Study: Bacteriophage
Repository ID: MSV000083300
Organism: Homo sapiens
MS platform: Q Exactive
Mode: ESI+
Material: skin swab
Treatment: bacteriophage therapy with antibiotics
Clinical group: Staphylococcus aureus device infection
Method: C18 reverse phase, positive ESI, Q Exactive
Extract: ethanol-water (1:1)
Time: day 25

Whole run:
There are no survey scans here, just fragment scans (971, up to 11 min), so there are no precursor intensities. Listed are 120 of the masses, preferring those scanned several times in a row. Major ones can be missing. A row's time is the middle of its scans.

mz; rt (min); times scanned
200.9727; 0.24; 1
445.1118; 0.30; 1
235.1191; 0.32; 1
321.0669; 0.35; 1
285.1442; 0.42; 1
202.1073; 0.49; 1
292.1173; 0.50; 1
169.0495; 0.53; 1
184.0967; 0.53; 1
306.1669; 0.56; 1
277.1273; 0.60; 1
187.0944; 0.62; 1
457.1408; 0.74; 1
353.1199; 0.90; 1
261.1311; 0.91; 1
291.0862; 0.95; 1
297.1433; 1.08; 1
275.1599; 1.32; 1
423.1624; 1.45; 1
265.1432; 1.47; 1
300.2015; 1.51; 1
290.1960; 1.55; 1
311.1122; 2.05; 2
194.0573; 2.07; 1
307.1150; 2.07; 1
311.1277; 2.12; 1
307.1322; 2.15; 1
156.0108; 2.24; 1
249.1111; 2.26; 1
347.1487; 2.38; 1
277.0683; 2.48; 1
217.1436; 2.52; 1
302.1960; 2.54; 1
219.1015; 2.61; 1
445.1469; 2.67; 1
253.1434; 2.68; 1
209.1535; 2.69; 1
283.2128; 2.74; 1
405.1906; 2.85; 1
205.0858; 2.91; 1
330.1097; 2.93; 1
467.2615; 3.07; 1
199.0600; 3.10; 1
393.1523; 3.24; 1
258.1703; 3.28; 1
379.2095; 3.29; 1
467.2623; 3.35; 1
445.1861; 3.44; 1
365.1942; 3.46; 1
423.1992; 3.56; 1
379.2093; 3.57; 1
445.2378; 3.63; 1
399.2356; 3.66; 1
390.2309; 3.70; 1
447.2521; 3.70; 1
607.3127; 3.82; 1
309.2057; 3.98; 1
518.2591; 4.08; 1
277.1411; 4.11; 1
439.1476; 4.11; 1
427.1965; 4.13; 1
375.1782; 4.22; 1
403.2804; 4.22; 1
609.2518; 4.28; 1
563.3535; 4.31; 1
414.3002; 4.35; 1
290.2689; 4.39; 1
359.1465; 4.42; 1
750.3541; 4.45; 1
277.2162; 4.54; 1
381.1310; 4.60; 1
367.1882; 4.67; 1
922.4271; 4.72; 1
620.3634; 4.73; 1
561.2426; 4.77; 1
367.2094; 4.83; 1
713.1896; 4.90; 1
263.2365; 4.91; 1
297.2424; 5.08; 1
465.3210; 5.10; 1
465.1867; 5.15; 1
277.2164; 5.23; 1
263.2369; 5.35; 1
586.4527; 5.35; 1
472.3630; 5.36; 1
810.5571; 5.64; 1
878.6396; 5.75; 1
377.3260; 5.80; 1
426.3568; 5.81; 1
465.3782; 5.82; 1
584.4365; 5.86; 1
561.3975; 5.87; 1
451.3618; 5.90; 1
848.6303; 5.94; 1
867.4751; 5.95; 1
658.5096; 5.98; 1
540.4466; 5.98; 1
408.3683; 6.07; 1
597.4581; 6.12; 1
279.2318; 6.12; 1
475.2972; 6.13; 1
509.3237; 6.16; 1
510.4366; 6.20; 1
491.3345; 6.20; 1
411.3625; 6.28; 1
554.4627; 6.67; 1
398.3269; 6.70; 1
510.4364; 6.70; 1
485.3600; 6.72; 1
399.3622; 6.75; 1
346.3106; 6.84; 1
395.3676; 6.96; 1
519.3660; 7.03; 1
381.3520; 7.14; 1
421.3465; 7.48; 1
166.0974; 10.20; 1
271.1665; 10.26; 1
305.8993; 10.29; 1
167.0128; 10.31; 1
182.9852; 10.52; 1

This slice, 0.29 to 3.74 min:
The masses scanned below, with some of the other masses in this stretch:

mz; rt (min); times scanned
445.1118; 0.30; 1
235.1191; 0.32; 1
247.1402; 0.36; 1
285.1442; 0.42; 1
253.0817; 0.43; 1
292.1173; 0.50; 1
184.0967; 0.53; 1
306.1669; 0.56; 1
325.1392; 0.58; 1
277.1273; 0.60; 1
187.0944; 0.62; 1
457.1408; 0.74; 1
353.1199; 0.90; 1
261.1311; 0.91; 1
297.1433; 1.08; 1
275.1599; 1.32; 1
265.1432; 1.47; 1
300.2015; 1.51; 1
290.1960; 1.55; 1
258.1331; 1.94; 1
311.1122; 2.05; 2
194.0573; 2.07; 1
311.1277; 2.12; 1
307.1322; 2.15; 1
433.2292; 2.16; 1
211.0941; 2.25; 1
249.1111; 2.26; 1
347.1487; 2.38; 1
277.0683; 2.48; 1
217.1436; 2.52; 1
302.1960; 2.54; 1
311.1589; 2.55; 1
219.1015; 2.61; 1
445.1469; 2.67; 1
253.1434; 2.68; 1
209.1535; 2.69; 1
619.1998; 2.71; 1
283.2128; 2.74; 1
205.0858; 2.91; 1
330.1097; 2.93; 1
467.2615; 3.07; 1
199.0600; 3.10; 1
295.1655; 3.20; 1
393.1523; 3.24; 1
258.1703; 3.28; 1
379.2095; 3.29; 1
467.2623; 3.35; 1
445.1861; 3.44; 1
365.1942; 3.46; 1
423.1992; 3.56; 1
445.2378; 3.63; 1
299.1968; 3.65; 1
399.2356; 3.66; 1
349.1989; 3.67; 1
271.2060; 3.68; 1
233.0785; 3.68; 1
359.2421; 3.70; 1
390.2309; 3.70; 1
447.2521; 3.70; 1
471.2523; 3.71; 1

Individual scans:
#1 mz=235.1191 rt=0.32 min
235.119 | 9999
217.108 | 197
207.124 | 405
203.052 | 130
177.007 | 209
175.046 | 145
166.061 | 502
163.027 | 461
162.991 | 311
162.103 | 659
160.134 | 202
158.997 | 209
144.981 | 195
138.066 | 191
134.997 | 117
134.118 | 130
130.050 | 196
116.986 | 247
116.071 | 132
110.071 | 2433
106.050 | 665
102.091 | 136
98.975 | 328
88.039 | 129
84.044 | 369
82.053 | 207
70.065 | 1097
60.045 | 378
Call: Cyclo(his-pro), O=C1C(Cc2cnc[nH]2)N=C(O)C2CCCN12; C11H14N4O2, [M+H]+. No standard was run.
Peak formulas, by exact mass: 235.119 C11H15N4O2+ precursor; 217.108 C11H13N4O+ loss of H2O; 207.124 C10H15N4O+ loss of CO; 166.061 C7H8N3O2+ loss of C4H7N; 162.103 C9H12N3+ loss of C2H3NO2; 138.066 C6H8N3O+ loss of C5H7NO; 116.071 C5H10NO2+; 110.071 C5H8N3+ histidine immonium; 102.091 C5H12NO+; 88.039 C3H6NO2+; 84.044 C4H6NO+; 70.065 C4H8N+ pyrrolinium (proline/pyrrolidine immonium); 60.045 C2H6NO+
Possible structures for C11H14N4O2 [M+H]+ (probability): 1.00 Cyclo(his-pro), O=C1C(Cc2cnc[nH]2)N=C(O)C2CCCN12; 0.00 not listed

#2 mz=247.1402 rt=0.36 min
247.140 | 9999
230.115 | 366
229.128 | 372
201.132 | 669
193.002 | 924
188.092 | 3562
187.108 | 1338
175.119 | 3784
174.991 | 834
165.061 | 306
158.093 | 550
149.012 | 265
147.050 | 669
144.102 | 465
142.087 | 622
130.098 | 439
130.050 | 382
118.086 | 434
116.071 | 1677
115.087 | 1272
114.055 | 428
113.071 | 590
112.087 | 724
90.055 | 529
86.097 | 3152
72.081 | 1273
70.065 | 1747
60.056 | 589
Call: C9H19N4O4+; most likely C9H18N4O4 as [M+H]+. No structure assigned. Class: Carboxylic acids and derivatives.
Peak formulas, by exact mass: 247.140 C9H19N4O4+ precursor; 230.115 C9H16N3O4+ loss of NH3; 188.092 C8H14NO4+ loss of CH5N3; 187.108 C8H15N2O3+ loss of CH4N2O; 175.119 C6H15N4O2+ loss of C3H4O2; 158.093 C6H12N3O2+ loss of C3H7NO2; 144.102 C7H14NO2+; 142.087 C7H12NO2+; 130.098 C5H12N3O+; 130.050 C5H8NO3+; 118.086 C5H12NO2+; 116.071 C5H10NO2+; 115.087 C5H11N2O+; 114.055 C5H8NO2+; 113.071 C5H9N2O+; 112.087 C5H10N3+; 90.055 C3H8NO2+; 86.097 C5H12N+; 72.081 C4H10N+; 70.065 C4H8N+
Possible structures for C9H18N4O4 [M+H]+ (probability): 0.17 CC(O)C(=O)NC(CCCNC(=N)N)C(=O)O (in silico); 0.03 Octopine, CC(NC(CCCNC(=N)N)C(=O)O)C(=O)O; 0.80 not listed

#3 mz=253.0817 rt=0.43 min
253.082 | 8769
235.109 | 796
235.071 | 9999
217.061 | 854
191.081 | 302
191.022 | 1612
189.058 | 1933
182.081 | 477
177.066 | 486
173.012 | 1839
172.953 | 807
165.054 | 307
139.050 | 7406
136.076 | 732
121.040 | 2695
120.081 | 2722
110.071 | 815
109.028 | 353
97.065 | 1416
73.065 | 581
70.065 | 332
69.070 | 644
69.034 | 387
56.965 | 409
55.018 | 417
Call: Tentative composition C11H13N2O5+.
Peak formulas, by exact mass: 253.082 C11H13N2O5+ precursor; 235.071 C11H11N2O4+ loss of H2O; 217.061 C11H9N2O3+ loss of 2 H2O; 182.081 C9H12NO3+ loss of C2HNO2; 177.066 C9H9N2O2+ loss of C2H4O3; 139.050 C6H7N2O2+; 136.076 C8H10NO+; 121.040 C6H5N2O+; 120.081 C8H10N+; 97.065 C6H9O+; 73.065 C4H9O+; 69.070 C5H9+; 55.018 C3H3O+

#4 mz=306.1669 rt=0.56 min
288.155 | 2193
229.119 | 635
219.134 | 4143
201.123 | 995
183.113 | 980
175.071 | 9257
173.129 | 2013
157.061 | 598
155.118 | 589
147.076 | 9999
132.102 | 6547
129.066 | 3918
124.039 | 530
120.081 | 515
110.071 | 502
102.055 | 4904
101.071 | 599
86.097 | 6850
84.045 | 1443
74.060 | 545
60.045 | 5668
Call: C12H24N3O6+; most likely C12H23N3O6 as [M+H]+. No structure assigned. Class: Polypeptides.
Peak formulas, by exact mass: 288.155 C12H22N3O5+ loss of H2O; 229.119 C10H17N2O4+ loss of C2H7NO2; 219.134 C9H19N2O4+ loss of C3H5NO2; 201.123 C9H17N2O3+; 183.113 C9H15N2O2+; 175.071 C6H11N2O4+; 173.129 C8H17N2O2+; 157.061 C6H9N2O3+; 155.118 C8H15N2O+; 147.076 C5H11N2O3+; 132.102 C6H14NO2+; 129.066 C5H9N2O2+; 124.039 C6H6NO2+; 120.081 C8H10N+; 110.071 C5H8N3+; 102.055 C4H8NO2+; 101.071 C4H9N2O+; 86.097 C5H12N+; 84.045 C4H6NO+; 74.060 C3H8NO+; 60.045 C2H6NO+
Possible structures for C12H23N3O6 [M+H]+ (probability): 0.49 Ser-Ser-Leu, CC(C)CC(NC(=O)C(CO)NC(=O)C(N)CO)C(=O)O; 0.10 Ser-Ser-Ile, CCC(C)C(NC(=O)C(CO)NC(=O)C(N)CO)C(=O)O; 0.41 not listed

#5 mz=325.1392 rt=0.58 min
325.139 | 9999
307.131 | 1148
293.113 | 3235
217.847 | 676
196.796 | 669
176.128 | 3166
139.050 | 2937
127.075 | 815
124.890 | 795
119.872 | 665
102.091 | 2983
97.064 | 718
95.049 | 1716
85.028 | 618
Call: Tentative composition C15H21N2O6+.
Peak formulas, by exact mass: 325.139 C15H21N2O6+ precursor; 293.113 C14H17N2O5+ loss of CH4O; 139.050 C6H7N2O2+; 127.075 C7H11O2+; 102.091 C5H12NO+; 97.064 C6H9O+; 95.049 C6H7O+; 85.028 C4H5O2+
Possible structures for C15H20N2O6 [M+H]+ (probability): 0.12 COC(=O)CC1CCC(NC(=O)c2ncccc2O)C(CO)O1 (in silico); 0.88 not listed

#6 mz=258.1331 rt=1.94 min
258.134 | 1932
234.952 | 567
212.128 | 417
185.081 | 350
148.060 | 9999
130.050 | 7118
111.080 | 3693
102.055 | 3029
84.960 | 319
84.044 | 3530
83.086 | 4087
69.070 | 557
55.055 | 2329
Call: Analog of Glu-C7:0 (CCCCCCC(=O)NC(CCC(=O)O)C(=O)O); mass difference -2.0157, -H2. So [M+H]+ of C12H19NO5. Suggests two fewer hydrogens (one more ring or double bond). The formula is firmer than the structure.
Peak formulas, by exact mass: 258.134 C12H20NO5+ precursor; 148.060 C5H10NO4+; 130.050 C5H8NO3+; 111.080 C7H11O+; 102.055 C4H8NO2+; 84.044 C4H6NO+; 83.086 C6H11+

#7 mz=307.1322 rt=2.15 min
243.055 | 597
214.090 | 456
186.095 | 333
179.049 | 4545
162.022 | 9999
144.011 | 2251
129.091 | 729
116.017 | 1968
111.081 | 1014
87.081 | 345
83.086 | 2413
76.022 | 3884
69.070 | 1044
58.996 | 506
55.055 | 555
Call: C12H23N2O5S+; most likely C12H22N2O5S as [M+H]+. No structure assigned. Class: Carboxylic acids and derivatives.
Peak formulas, by exact mass: 214.090 C10H16NO2S+ loss of C2H7NO3; 179.049 C5H11N2O3S+; 162.022 C5H8NO3S+; 144.011 C5H6NO2S+; 129.091 C7H13O2+; 116.017 C4H6NOS+; 111.081 C7H11O+; 83.086 C6H11+; 76.022 C2H6NS+; 69.070 C5H9+; 58.996 C2H3S+; 55.055 C4H7+

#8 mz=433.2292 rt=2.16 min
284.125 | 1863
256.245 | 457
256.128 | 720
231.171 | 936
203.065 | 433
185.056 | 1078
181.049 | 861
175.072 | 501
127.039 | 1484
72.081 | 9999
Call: C18H33N4O8+; most likely C18H32N4O8 as [M+H]+. No structure assigned.
Peak formulas, by exact mass: 231.171 C11H23N2O3+; 203.065 C7H11N2O5+; 185.056 C7H9N2O4+; 181.049 C9H9O4+; 175.072 C6H11N2O4+; 127.039 C6H7O3+; 72.081 C4H10N+
Possible structures for C18H32N4O8 [M+H]+ (probability): 0.09 CC(C)CC(NC(=O)C(NC(=O)C(CO)NC(=O)C(N)CC(=O)O)C(C)C)C(=O)O (in silico); 0.04 CC(C)CC(NC(=O)C(NC(=O)C(CC(=O)O)NC(=O)C(N)CO)C(C)C)C(=O)O (in silico); 0.87 not listed

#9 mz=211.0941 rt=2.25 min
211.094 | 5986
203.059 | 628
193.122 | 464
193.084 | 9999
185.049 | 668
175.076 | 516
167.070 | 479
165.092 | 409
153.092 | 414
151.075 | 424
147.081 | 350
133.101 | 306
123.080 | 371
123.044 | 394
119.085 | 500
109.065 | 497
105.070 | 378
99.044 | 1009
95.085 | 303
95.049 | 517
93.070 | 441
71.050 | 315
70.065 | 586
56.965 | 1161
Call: C9H16NaO4+; most likely C9H16O4 as [M+Na]+. No structure assigned.
Peak formulas, by exact mass: 211.094 C9H16NaO4+ precursor; 193.084 C9H14NaO3+ loss of H2O; 153.092 C9H13O2+; 151.075 C9H11O2+; 119.085 C9H11+; 109.065 C7H9O+; 99.044 C5H7O2+; 95.049 C6H7O+; 93.070 C7H9+

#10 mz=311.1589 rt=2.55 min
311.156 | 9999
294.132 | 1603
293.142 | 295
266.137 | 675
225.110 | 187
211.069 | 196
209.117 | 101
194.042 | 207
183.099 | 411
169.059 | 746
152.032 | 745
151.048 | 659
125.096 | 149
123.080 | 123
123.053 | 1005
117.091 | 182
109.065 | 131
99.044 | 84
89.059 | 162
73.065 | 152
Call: Level 3: related to the [M+Na]+ ion of 3-hydroxylauroyl glutamine, CCCCCCCCCC(O)CC(=O)NC(CCC(N)=O)C(=O)O, with -C4H8 (-56.0626 Da). So [M+Na]+ of C13H24N2O5. Reads as C4H8 fewer (shorter chain). The formula is firmer than the structure.
Peak formulas, by exact mass: 311.156 C13H24N2NaO5+ precursor; 294.132 C13H21NNaO5+ loss of NH3; 266.137 C12H21NNaO4+ loss of CH3NO; 211.069 C7H12N2NaO4+; 194.042 C7H9NNaO4+; 183.099 C8H16NaO3+; 169.059 C5H10N2NaO3+; 152.032 C5H7NNaO3+; 151.048 C5H8N2NaO2+; 123.053 C4H8N2NaO+

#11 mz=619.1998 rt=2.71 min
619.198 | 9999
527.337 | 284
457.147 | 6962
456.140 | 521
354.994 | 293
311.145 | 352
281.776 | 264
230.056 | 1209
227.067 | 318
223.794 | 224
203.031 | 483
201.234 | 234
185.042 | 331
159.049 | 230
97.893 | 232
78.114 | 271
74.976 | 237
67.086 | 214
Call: C28H36NaO14+; most likely C28H36O14 as [M+Na]+. No structure assigned.
Peak formulas, by exact mass: 619.198 C28H36NaO14+ precursor; 457.147 C22H26NaO9+; 354.994 C13H7O12+; 230.056 C11H11NaO4+•; 227.067 C12H12NaO3+; 203.031 C9H8NaO4+; 185.042 C6H10NaO5+
Possible structures for C28H36O14 [M+Na]+ (probability): 0.16 COc1cc(C(=O)C2COC(c3cc(OC)c(OC4OC(CO)C(O)C(O)C4O)c(OC)c3)C2CO)cc(OC)c1O; 0.06 COc1cc(C=CCO)cc(OC)c1OC(CO)C(=O)c1cc(OC)c(OC2OC(CO)C(O)C(O)C2O)c(OC)c1 (in silico); 0.78 not listed

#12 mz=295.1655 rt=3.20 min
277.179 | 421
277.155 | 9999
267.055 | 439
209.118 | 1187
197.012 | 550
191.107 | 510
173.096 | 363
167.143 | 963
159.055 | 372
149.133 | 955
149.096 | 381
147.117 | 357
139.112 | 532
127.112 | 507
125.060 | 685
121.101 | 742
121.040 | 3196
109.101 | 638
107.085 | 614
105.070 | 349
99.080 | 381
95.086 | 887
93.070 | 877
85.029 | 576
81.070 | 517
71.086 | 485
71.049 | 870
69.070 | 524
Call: Tentative composition C15H23N2O4+.
Peak formulas, by exact mass: 277.155 C15H21N2O3+ loss of H2O; 209.118 C12H17O3+ loss of C3H6N2O; 191.107 C12H15O2+; 167.143 C11H19O+; 149.133 C11H17+; 139.112 C9H15O+; 127.112 C8H15O+; 125.060 C7H9O2+; 121.101 C9H13+; 121.040 C6H5N2O+; 109.101 C8H13+; 107.085 C8H11+; 95.086 C7H11+; 93.070 C7H9+; 85.029 C4H5O2+; 81.070 C6H9+; 71.086 C5H11+; 71.049 C4H7O+; 69.070 C5H9+

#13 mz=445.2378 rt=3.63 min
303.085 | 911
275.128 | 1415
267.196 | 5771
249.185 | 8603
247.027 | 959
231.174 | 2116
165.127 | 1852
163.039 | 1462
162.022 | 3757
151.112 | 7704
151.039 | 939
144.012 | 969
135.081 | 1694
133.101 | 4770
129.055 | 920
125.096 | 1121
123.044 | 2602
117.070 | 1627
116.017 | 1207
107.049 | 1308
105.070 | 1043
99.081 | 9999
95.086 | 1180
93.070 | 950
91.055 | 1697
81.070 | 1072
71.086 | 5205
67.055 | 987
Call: Formula candidates: C29H33O4+ 0.82; C21H37N2O6S+ 0.09. Under C29H33O4+: assigned ions: 275.128 C16H19O4+, 249.185 C16H25O2+, 231.174 C16H23O+, 165.127 C11H17O+, 163.039 C9H7O3+, 151.112 C10H15O+, 151.039 C8H7O3+, 135.081 C9H11O+, 133.101 C10H13+, 129.055 C6H9O3+, 125.096 C8H13O+, 123.044 C7H7O2+, 117.070 C9H9+, 107.049 C7H7O+, 105.070 C8H9+, 99.081 C6H11O+, 95.086 C7H11+, 93.070 C7H9+, 91.055 C7H7+, 81.070 C6H9+, 71.086 C5H11+, 67.055 C5H7+.

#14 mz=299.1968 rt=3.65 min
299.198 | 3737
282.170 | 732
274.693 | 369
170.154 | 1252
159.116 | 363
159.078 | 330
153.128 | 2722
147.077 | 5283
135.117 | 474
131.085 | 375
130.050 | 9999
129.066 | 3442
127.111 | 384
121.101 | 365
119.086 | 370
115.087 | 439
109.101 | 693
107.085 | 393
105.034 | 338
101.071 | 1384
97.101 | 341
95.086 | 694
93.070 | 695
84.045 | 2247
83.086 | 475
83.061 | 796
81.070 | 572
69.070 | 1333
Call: The ion is C15H27N2O4+. Class: Carboxylic acids and derivatives.
Peak formulas, by exact mass: 299.198 C15H27N2O4+ precursor; 282.170 C15H24NO4+ loss of NH3; 170.154 C10H20NO+; 153.128 C10H17O+; 147.077 C5H11N2O3+; 135.117 C10H15+; 130.050 C5H8NO3+; 129.066 C5H9N2O2+; 115.087 C5H11N2O+; 109.101 C8H13+; 101.071 C4H9N2O+; 95.086 C7H11+; 93.070 C7H9+; 84.045 C4H6NO+; 83.086 C6H11+; 83.061 C4H7N2+; 81.070 C6H9+; 69.070 C5H9+

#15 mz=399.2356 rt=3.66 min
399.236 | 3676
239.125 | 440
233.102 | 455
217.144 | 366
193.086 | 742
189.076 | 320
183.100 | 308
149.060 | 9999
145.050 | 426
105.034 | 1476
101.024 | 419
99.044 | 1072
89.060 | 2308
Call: C19H36NaO7+; most likely C19H36O7 as [M+Na]+. No structure assigned. A better scan would help confirm this.
Peak formulas, by exact mass: 399.236 C19H36NaO7+ precursor; 239.125 C11H20NaO4+; 233.102 C10H17O6+; 193.086 C11H13O3+; 149.060 C9H9O2+; 145.050 C6H9O4+; 105.034 C7H5O+; 101.024 C4H5O3+; 99.044 C5H7O2+; 89.060 C4H9O2+

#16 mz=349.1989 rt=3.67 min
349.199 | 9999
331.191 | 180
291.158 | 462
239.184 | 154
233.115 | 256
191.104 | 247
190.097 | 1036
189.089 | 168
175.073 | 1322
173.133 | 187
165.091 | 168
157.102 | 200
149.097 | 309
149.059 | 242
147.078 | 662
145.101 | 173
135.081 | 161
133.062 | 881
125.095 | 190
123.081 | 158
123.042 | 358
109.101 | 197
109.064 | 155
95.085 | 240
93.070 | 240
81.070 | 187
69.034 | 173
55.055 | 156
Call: Tentative composition C18H30NaO5+.
Peak formulas, by exact mass: 349.199 C18H30NaO5+ precursor; 233.115 C12H18NaO3+; 191.104 C10H16NaO2+; 189.089 C10H14NaO2+; 175.073 C9H12NaO2+; 173.133 C13H17+; 165.091 C10H13O2+; 157.102 C12H13+; 149.097 C10H13O+; 149.059 C9H9O2+; 147.078 C8H12NaO+; 145.101 C11H13+; 135.081 C9H11O+; 133.062 C7H10NaO+; 125.095 C8H13O+; 123.081 C8H11O+; 123.042 C5H8NaO2+; 109.101 C8H13+; 109.064 C7H9O+; 95.085 C7H11+; 93.070 C7H9+; 81.070 C6H9+; 69.034 C4H5O+; 55.055 C4H7+

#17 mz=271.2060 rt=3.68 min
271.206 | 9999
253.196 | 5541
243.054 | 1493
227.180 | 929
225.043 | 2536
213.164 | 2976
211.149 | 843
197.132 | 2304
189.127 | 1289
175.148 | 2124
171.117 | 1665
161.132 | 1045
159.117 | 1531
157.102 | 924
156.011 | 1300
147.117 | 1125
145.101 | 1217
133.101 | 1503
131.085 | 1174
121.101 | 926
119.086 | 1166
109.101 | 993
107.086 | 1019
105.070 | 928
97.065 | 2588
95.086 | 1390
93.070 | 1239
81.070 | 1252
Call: The ion is C19H27O+. Class: Steroids and steroid derivatives.
Peak formulas, by exact mass: 271.206 C19H27O+ precursor; 253.196 C19H25+ loss of H2O; 227.180 C17H23+ loss of C2H4O; 213.164 C16H21+ loss of C3H6O; 211.149 C16H19+ loss of C3H8O; 197.132 C15H17+ loss of C4H10O; 189.127 C13H17O+ loss of C6H10; 175.148 C13H19+ loss of C6H8O; 171.117 C13H15+; 161.132 C12H17+; 159.117 C12H15+; 157.102 C12H13+; 147.117 C11H15+; 145.101 C11H13+; 133.101 C10H13+; 131.085 C10H11+; 121.101 C9H13+; 119.086 C9H11+; 109.101 C8H13+; 107.086 C8H11+; 105.070 C8H9+; 97.065 C6H9O+; 95.086 C7H11+; 93.070 C7H9+; 81.070 C6H9+

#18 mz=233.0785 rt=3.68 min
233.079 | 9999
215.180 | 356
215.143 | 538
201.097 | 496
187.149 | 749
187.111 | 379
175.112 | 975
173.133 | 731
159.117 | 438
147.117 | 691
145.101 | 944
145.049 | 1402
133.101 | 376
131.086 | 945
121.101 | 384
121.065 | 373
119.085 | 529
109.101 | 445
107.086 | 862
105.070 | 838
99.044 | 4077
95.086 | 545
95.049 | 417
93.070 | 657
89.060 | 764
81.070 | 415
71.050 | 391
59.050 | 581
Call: Tentative composition C11H14NaO4+. This spectrum alone may not be enough to confirm it.
Peak formulas, by exact mass: 233.079 C11H14NaO4+ precursor; 145.049 C6H9O4+ loss of C5H5Na; 131.086 C10H11+; 121.101 C9H13+; 121.065 C8H9O+; 119.085 C9H11+; 109.101 C8H13+; 107.086 C8H11+; 105.070 C8H9+; 99.044 C5H7O2+; 95.086 C7H11+; 95.049 C6H7O+; 93.070 C7H9+; 89.060 C4H9O2+; 81.070 C6H9+; 71.050 C4H7O+; 59.050 C3H7O+

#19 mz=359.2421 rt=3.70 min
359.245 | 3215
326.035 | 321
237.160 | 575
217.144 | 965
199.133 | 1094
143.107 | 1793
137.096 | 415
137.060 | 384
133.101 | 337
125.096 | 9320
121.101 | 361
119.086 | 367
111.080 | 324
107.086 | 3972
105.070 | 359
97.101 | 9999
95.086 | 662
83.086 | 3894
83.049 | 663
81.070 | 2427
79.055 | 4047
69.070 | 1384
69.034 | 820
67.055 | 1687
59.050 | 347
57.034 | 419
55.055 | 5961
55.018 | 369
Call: Formula candidates: C19H35O6+ 0.63. The first would be C19H34O6 as [M+H]+. Under C19H35O6+: assigned ions: 217.144 C11H21O4+, 199.133 C11H19O3+, 143.107 C8H15O2+, 137.096 C9H13O+, 125.096 C8H13O+, 107.086 C8H11+, 97.101 C7H13+, 95.086 C7H11+, 83.086 C6H11+, 83.049 C5H7O+, 81.070 C6H9+, 79.055 C6H7+, 69.070 C5H9+, 69.034 C4H5O+, 67.055 C5H7+, 57.034 C3H5O+, 55.055 C4H7+.

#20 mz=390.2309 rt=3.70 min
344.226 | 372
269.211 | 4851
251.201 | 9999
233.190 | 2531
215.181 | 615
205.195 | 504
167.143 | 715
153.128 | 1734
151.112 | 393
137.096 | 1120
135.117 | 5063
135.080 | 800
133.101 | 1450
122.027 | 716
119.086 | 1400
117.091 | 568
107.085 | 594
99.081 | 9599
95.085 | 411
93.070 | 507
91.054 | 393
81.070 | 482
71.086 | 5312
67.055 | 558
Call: The ion is C19H36NO5S+.
Peak formulas, by exact mass: 269.211 C16H29O3+; 251.201 C16H27O2+; 233.190 C16H25O+; 205.195 C15H25+; 167.143 C11H19O+; 153.128 C10H17O+; 137.096 C9H13O+; 135.117 C10H15+; 135.080 C9H11O+; 133.101 C10H13+; 122.027 C3H8NO2S+; 119.086 C9H11+; 117.091 C6H13O2+; 107.085 C8H11+; 99.081 C6H11O+; 95.085 C7H11+; 93.070 C7H9+; 81.070 C6H9+; 71.086 C5H11+; 67.055 C5H7+

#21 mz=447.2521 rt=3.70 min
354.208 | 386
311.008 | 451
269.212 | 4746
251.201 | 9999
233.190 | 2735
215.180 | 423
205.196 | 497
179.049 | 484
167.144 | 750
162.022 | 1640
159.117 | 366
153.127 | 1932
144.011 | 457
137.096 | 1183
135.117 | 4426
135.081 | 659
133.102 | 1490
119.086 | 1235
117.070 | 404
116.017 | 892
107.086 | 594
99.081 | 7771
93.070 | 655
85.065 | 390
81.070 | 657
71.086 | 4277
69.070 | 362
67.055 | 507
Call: Formula candidates: C21H39N2O6S+ 0.59; C29H35O4+ 0.31. The first would be C21H38N2O6S as [M+H]+. Under C21H39N2O6S+: assigned ions: 269.212 C16H29O3+, 251.201 C16H27O2+, 233.190 C16H25O+, 215.180 C16H23+, 167.144 C11H19O+, 162.022 C5H8NO3S+, 153.127 C10H17O+, 144.011 C5H6NO2S+, 137.096 C9H13O+, 135.117 C10H15+, 135.081 C9H11O+, 133.102 C10H13+, 119.086 C9H11+, 117.070 C9H9+, 116.017 C4H6NOS+, 107.086 C8H11+, 99.081 C6H11O+, 93.070 C7H9+, 81.070 C6H9+, 71.086 C5H11+, 67.055 C5H7+.

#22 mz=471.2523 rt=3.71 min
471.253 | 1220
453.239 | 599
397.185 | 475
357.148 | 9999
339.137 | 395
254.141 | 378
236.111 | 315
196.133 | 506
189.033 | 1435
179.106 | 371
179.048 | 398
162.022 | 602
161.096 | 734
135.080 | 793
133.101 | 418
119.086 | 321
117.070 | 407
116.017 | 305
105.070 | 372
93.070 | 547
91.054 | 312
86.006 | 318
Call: Formula candidates: C23H39N2O6S+ 0.85. Under C23H39N2O6S+: peaks explained: 357.148 C16H25N2O5S+, 196.133 C11H18NO2+, 162.022 C5H8NO3S+, 161.096 C11H13O+, 135.080 C9H11O+, 133.101 C10H13+, 117.070 C9H9+, 93.070 C7H9+.

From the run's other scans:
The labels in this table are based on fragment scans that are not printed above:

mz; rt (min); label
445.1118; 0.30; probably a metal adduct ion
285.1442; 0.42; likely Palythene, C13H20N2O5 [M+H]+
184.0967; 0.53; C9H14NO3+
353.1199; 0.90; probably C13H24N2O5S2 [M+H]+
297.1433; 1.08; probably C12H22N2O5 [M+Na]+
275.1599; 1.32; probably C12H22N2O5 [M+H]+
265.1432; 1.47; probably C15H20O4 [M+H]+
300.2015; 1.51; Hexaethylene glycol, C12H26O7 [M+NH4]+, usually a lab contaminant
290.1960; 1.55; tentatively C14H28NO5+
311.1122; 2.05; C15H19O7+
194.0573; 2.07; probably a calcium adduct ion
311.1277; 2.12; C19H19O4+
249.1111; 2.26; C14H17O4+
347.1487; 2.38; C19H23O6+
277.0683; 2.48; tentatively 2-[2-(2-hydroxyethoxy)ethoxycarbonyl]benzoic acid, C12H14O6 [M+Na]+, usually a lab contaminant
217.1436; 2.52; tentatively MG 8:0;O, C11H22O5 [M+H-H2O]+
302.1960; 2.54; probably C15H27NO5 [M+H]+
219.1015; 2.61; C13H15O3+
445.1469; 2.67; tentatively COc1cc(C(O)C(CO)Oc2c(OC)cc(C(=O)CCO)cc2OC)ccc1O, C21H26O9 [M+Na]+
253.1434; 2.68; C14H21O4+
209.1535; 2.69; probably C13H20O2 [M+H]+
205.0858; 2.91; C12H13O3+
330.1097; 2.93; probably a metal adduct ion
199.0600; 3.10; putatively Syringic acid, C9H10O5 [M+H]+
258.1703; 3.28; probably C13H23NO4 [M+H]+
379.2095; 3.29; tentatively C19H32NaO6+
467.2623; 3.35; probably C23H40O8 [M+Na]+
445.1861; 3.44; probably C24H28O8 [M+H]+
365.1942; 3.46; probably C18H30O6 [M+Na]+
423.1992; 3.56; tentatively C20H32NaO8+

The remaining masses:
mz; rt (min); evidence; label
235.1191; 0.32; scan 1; Cyclo(his-pro), C11H14N4O2 [M+H]+
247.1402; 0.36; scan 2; probably C9H18N4O4 [M+H]+
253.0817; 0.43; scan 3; tentatively C11H13N2O5+
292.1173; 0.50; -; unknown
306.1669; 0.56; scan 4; probably C12H23N3O6 [M+H]+
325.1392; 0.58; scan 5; tentatively C15H21N2O6+
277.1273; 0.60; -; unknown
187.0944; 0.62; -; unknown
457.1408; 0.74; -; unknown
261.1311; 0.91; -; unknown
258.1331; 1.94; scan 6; probably C12H19NO5 [M+H]+
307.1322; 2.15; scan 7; probably C12H22N2O5S [M+H]+
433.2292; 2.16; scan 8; probably C18H32N4O8 [M+H]+
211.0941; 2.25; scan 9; probably C9H16O4 [M+Na]+
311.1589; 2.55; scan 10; probably C13H24N2O5 [M+Na]+
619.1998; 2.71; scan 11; probably C28H36O14 [M+Na]+
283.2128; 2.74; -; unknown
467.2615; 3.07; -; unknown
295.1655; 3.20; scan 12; tentatively C15H23N2O4+
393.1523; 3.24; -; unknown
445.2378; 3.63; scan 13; unknown
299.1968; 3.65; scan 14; C15H27N2O4+
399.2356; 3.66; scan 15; probably C19H36O7 [M+Na]+
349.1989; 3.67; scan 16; tentatively C18H30NaO5+
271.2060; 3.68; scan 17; C19H27O+
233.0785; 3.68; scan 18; tentatively C11H14NaO4+
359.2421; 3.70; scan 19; unknown
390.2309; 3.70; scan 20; C19H36NO5S+
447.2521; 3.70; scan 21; unknown
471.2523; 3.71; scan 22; unknown